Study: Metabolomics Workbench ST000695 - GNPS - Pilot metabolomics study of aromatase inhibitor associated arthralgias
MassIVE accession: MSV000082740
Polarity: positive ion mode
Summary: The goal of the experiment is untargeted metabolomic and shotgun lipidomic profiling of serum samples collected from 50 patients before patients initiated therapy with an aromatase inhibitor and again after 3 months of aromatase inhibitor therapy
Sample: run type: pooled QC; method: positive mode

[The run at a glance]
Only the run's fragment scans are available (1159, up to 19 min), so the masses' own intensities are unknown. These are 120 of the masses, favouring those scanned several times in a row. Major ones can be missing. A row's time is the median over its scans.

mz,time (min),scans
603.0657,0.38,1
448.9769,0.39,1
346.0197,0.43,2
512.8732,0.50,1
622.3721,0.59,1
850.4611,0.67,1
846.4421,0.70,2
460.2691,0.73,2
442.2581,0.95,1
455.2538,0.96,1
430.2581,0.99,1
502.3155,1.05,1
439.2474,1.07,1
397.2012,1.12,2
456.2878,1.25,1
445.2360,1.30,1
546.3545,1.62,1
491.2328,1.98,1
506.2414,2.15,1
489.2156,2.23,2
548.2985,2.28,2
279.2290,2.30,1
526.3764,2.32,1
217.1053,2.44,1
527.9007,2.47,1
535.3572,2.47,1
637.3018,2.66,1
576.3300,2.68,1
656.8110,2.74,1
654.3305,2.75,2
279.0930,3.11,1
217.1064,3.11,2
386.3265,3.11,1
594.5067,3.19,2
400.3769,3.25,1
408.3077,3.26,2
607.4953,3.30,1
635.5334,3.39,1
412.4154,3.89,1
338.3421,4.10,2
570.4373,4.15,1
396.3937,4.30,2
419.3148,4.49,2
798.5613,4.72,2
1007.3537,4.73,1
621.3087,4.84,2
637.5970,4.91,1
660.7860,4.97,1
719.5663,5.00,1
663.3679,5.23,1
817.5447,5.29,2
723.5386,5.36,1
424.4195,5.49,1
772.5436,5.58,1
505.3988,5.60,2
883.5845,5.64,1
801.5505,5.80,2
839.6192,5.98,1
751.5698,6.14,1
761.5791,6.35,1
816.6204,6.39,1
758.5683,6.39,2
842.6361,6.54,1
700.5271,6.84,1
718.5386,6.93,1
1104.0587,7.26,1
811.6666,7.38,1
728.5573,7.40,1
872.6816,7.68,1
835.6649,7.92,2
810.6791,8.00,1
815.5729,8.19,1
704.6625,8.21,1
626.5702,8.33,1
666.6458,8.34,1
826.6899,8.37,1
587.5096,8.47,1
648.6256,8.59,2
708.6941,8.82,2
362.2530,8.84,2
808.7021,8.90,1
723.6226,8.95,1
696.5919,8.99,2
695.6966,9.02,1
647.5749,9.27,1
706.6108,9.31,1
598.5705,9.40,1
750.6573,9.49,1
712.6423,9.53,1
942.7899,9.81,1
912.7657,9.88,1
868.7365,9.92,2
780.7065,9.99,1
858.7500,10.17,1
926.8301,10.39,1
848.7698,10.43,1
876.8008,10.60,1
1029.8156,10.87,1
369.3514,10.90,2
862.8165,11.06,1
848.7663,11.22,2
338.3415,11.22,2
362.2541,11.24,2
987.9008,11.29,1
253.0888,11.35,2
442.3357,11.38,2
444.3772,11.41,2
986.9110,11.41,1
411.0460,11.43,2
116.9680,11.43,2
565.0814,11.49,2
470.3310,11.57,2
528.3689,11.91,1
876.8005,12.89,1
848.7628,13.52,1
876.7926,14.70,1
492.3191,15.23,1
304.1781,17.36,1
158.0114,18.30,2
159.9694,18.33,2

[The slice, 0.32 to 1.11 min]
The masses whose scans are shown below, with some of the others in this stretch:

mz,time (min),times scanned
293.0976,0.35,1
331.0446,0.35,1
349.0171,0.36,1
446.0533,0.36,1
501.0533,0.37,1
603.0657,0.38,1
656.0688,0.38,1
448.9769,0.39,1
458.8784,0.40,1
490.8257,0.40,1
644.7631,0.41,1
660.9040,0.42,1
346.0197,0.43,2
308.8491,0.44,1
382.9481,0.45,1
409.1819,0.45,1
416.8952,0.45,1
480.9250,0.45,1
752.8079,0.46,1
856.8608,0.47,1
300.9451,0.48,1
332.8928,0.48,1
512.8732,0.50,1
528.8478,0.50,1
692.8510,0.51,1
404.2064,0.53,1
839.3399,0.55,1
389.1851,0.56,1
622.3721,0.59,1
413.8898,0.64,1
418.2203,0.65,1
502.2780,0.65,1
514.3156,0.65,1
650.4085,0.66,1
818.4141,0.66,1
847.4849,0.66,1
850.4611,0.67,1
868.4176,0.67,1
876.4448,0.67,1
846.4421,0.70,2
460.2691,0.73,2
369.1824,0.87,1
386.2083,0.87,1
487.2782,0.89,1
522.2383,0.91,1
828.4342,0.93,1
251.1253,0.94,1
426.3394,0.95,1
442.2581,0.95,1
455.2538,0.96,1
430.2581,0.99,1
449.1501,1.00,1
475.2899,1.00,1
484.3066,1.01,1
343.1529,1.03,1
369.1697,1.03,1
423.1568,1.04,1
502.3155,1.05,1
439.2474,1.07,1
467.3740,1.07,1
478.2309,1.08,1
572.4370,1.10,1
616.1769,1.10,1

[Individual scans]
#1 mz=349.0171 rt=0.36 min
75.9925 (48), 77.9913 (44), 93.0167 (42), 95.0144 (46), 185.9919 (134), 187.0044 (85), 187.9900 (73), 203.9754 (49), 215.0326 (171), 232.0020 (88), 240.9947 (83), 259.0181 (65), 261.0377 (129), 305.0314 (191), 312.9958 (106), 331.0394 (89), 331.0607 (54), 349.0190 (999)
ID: Mass differences fit 2 H2O to 312.9958.

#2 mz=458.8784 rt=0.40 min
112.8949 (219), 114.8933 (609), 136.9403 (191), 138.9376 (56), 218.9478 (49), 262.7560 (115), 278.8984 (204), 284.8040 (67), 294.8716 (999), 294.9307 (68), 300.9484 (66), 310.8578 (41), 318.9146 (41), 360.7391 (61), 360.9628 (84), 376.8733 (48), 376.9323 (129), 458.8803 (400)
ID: Reads as inorganic or metal-containing ion. Confidence 0.80.

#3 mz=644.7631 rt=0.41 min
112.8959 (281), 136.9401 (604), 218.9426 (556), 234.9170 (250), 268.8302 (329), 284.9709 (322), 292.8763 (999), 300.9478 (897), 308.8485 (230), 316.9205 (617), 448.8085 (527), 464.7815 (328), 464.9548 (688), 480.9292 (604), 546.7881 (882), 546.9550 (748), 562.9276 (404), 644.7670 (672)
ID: Reads as inorganic or metal-containing ion. Confidence 0.80.

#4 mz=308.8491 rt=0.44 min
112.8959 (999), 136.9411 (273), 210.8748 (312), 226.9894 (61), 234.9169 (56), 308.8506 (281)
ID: Reads as inorganic or metal-containing ion. Confidence 0.80.

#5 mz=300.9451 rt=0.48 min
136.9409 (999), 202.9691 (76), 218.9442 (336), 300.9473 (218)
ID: Reads as inorganic or metal-containing ion. Confidence 0.80.

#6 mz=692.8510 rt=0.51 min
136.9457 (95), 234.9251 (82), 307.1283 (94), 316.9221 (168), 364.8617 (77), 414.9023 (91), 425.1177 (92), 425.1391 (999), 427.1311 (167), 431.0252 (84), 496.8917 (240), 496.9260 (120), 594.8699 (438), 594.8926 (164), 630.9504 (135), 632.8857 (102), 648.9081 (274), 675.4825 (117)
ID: Reads as inorganic or metal-containing ion. This scan alone may not settle the call. Confidence 0.69.

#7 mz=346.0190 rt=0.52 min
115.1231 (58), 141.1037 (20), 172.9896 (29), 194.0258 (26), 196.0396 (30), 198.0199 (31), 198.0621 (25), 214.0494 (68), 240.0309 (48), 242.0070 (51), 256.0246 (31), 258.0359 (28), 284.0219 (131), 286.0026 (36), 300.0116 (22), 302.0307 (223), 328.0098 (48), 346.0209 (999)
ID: Reads as metal adduct ion. Confidence 0.65.

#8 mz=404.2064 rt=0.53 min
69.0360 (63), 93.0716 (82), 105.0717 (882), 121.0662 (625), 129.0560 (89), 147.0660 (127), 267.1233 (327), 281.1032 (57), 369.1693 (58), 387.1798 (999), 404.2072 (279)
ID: Likely formula C22H26O6 ([M+NH4]+, ion C22H30NO6+).

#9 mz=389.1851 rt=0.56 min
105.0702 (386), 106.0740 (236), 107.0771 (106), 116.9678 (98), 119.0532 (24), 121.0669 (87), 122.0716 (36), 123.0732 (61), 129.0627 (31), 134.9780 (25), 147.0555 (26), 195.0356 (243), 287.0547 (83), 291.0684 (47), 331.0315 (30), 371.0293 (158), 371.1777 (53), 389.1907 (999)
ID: Mass differences fit H2O to 371.1777. By mass alone: 105.0702 C8H9+.

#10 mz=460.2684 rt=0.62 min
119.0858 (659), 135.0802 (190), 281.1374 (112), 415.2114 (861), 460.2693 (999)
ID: Ion formula probably C26H38NO6+. Confidence 0.59.
Peaks:
119.0858 C9H11+
135.0802 C9H11O+
281.1374 C15H21O5+
415.2114 C24H31O6+ (loss of C2H7N)
460.2693 precursor

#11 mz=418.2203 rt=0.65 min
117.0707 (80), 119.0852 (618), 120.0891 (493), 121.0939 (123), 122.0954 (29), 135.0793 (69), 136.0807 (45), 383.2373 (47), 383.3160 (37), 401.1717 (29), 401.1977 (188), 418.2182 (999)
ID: By mass alone: 119.0852 C9H11+, 117.0707 C9H9+.

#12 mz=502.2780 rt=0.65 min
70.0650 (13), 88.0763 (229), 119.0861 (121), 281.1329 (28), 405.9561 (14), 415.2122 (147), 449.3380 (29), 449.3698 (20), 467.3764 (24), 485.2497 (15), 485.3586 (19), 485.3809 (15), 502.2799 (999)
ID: By mass alone: 119.0861 C9H11+, 88.0763 C4H10NO+, 70.0650 C4H8N+.

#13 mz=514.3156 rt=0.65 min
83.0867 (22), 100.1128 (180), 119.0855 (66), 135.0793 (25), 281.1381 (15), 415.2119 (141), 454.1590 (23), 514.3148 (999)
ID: Formula candidates: C30H44NO6+, score 0.62. Under C30H44NO6+: assigned ions: 415.2119 C24H31O6+, 281.1381 C15H21O5+, 119.0855 C9H11+, 100.1128 C6H14N+, 83.0867 C6H11+.

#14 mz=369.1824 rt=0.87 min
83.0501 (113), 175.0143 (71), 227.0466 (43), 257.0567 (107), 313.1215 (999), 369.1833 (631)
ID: Ion formula probably C21H25N2O4+. This scan alone may not settle the call. Much of the strong signal is not assigned to this ion.

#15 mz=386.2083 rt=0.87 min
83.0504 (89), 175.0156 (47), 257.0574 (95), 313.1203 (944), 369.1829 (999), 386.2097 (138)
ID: Ion formula probably C19H33NO5P+. Confidence 0.57.
Peaks:
83.0504 C5H7O+
175.0156 C6H8O4P+
257.0574 C11H14O5P+
313.1203 C15H22O5P+ (loss of C4H11N)
369.1829 C19H30O5P+ (loss of NH3)
386.2097 precursor

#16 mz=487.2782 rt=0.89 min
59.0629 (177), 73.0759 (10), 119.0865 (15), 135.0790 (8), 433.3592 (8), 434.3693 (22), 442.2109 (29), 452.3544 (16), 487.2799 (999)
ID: By mass alone: 119.0865 C9H11+, 73.0759 C3H9N2+.

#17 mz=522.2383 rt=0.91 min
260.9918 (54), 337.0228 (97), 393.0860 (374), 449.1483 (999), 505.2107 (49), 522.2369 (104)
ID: Formula candidates: C23H40NO10S+, score 0.21.

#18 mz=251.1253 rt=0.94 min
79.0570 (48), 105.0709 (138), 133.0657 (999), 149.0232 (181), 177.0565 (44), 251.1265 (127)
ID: Likely formula C14H18O4 ([M+H]+, ion C14H19O4+). Confidence 0.80. Likely class: Benzene and substituted derivatives.
Peaks:
105.0709 C8H9+
133.0657 C9H9O+
149.0232 C8H5O3+
251.1265 precursor

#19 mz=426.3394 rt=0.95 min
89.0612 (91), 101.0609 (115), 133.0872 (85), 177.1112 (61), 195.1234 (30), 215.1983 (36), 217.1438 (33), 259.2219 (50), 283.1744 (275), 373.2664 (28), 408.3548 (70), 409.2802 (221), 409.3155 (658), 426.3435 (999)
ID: Ion formula probably C21H48NO7+. This scan alone may not settle the call. Confidence 0.51.
Peaks:
101.0609 C5H9O2+
133.0872 C6H13O3+
177.1112 C8H17O4+
195.1234 C8H19O5+
217.1438 C11H21O4+
283.1744 C12H27O7+
409.3155 C21H45O7+ (loss of NH3)
426.3435 precursor
Possible structures for C21H44O7 [M+NH4]+ (probability):
CCCCCCCCCOCCOCCOCCOCCOCCOCCO: 0.23
none of these: 0.77

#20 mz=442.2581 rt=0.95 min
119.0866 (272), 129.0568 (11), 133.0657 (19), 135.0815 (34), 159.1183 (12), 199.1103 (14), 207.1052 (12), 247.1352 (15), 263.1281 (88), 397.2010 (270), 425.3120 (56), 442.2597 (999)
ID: Ion formula probably C26H36NO5+. Confidence 0.56.
Peaks:
119.0866 C9H11+
133.0657 C9H9O+
135.0815 C9H11O+
263.1281 C15H19O4+
397.2010 C24H29O5+ (loss of C2H7N)
442.2597 precursor

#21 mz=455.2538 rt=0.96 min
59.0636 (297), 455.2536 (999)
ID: Ion formula probably C26H35N2O5+. This ion alone may not settle the call.

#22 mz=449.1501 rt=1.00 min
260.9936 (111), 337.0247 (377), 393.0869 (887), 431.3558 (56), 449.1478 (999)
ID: Ion formula probably C19H31O8P2+. This scan alone may not settle the call. Confidence 0.54.
Peaks:
260.9936 C5H11O8P2+
337.0247 C11H15O8P2+
393.0869 C15H23O8P2+ (loss of C4H8)
449.1478 precursor
Possible structures for C19H30O8P2 [M+H]+ (probability):
CC(C)(C)c1ccc(OP2(=O)OCC3(COP(=O)(O)OC3)CO2)c(C(C)(C)C)c1: 0.23
none of these: 0.77

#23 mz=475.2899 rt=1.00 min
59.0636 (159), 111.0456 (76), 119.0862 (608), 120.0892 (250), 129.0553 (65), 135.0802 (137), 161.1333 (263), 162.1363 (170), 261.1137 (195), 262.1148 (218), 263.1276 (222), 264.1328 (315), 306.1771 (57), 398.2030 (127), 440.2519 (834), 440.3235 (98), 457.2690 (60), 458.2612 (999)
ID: By mass alone: 161.1333 C12H17+, 129.0553 C6H9O3+, 119.0862 C9H11+. Formula candidates: C23H40N4NaO5+, score 0.15.

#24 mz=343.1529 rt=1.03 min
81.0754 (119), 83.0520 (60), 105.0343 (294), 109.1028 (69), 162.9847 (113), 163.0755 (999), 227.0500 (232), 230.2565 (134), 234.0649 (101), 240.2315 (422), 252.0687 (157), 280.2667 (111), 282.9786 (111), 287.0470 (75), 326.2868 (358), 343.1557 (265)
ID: Tentatively Di(propylene glycol) dibenzoate, CC(COCC(C)OC(=O)c1ccccc1)OC(=O)c1ccccc1 (C20H22O5, [M+H]+).

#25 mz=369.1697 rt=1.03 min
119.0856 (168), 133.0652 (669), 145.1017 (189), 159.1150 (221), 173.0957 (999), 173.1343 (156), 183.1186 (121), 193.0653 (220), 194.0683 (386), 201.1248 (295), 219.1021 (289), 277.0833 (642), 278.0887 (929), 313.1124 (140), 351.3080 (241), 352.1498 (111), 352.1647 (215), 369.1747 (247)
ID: By mass alone: 145.1017 C11H13+, 119.0856 C9H11+.

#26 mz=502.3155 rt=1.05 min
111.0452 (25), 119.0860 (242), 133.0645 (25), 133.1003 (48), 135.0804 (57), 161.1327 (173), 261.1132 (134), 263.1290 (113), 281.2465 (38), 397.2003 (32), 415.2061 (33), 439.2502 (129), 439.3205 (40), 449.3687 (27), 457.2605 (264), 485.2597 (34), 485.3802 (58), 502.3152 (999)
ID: Mass differences fit C2H7N to 457.2605. Formula candidates: C29H44NO6+, score 0.89. Top candidate: [M+H]+ of C29H43NO6. Under C29H44NO6+: fragment formulas: 457.2605 C27H37O6+, 439.2502 C27H35O5+, 281.2465 C18H33O2+, 263.1290 C15H19O4+, 261.1132 C15H17O4+, 161.1327 C12H17+, 135.0804 C9H11O+, 133.1003 C10H13+, 133.0645 C9H9O+, 119.0860 C9H11+, 111.0452 C6H7O2+.

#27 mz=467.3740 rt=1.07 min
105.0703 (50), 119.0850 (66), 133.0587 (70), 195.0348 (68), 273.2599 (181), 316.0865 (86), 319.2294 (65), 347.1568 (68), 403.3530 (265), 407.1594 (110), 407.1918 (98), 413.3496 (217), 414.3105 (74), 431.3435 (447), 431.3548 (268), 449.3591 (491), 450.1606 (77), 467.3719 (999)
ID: Ion formula probably C28H51O5+. This scan alone may not settle the call.

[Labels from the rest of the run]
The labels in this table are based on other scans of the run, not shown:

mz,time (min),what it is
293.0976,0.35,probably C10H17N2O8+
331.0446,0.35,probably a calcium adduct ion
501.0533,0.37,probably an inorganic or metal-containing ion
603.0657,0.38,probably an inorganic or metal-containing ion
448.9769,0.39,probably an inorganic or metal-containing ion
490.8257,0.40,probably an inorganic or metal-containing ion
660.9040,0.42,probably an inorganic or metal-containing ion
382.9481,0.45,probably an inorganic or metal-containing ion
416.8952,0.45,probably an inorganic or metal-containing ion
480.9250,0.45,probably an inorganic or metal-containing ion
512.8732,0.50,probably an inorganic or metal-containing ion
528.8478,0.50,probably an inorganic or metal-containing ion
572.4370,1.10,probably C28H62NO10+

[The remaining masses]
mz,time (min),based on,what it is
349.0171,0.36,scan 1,unknown
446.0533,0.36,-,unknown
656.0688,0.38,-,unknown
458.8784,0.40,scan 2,probably an inorganic or metal-containing ion
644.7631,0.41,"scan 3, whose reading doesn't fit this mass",unknown
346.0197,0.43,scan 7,probably a metal adduct ion
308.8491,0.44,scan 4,probably an inorganic or metal-containing ion
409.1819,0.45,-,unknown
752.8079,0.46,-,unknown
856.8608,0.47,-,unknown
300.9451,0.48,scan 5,probably an inorganic or metal-containing ion
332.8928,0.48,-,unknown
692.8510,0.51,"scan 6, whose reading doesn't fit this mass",unknown
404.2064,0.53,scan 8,probably C22H26O6 [M+NH4]+
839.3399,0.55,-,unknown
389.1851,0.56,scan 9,unknown
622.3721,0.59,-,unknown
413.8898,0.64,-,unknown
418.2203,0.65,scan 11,unknown
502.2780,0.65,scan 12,unknown
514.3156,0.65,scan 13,unknown
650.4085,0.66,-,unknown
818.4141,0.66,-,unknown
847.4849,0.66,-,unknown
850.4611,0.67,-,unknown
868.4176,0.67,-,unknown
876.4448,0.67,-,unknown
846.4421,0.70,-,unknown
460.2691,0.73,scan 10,tentatively C26H38NO6+
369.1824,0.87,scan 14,tentatively C21H25N2O4+ (the spectrum may be mixed)
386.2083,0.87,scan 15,tentatively C19H33NO5P+
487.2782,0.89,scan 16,unknown
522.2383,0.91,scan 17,unknown
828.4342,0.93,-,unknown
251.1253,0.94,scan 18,probably C14H18O4 [M+H]+
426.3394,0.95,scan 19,tentatively C21H48NO7+
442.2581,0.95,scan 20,tentatively C26H36NO5+
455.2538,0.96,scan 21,tentatively C26H35N2O5+
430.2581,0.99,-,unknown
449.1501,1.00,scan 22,tentatively C19H31O8P2+
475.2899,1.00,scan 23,unknown
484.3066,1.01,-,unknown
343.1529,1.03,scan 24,"tentatively Di(propylene glycol) dibenzoate, C20H22O5 [M+H]+, usually a lab contaminant"
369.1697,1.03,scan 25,unknown
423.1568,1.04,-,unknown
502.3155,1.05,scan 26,unknown
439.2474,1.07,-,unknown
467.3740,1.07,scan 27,tentatively C28H51O5+
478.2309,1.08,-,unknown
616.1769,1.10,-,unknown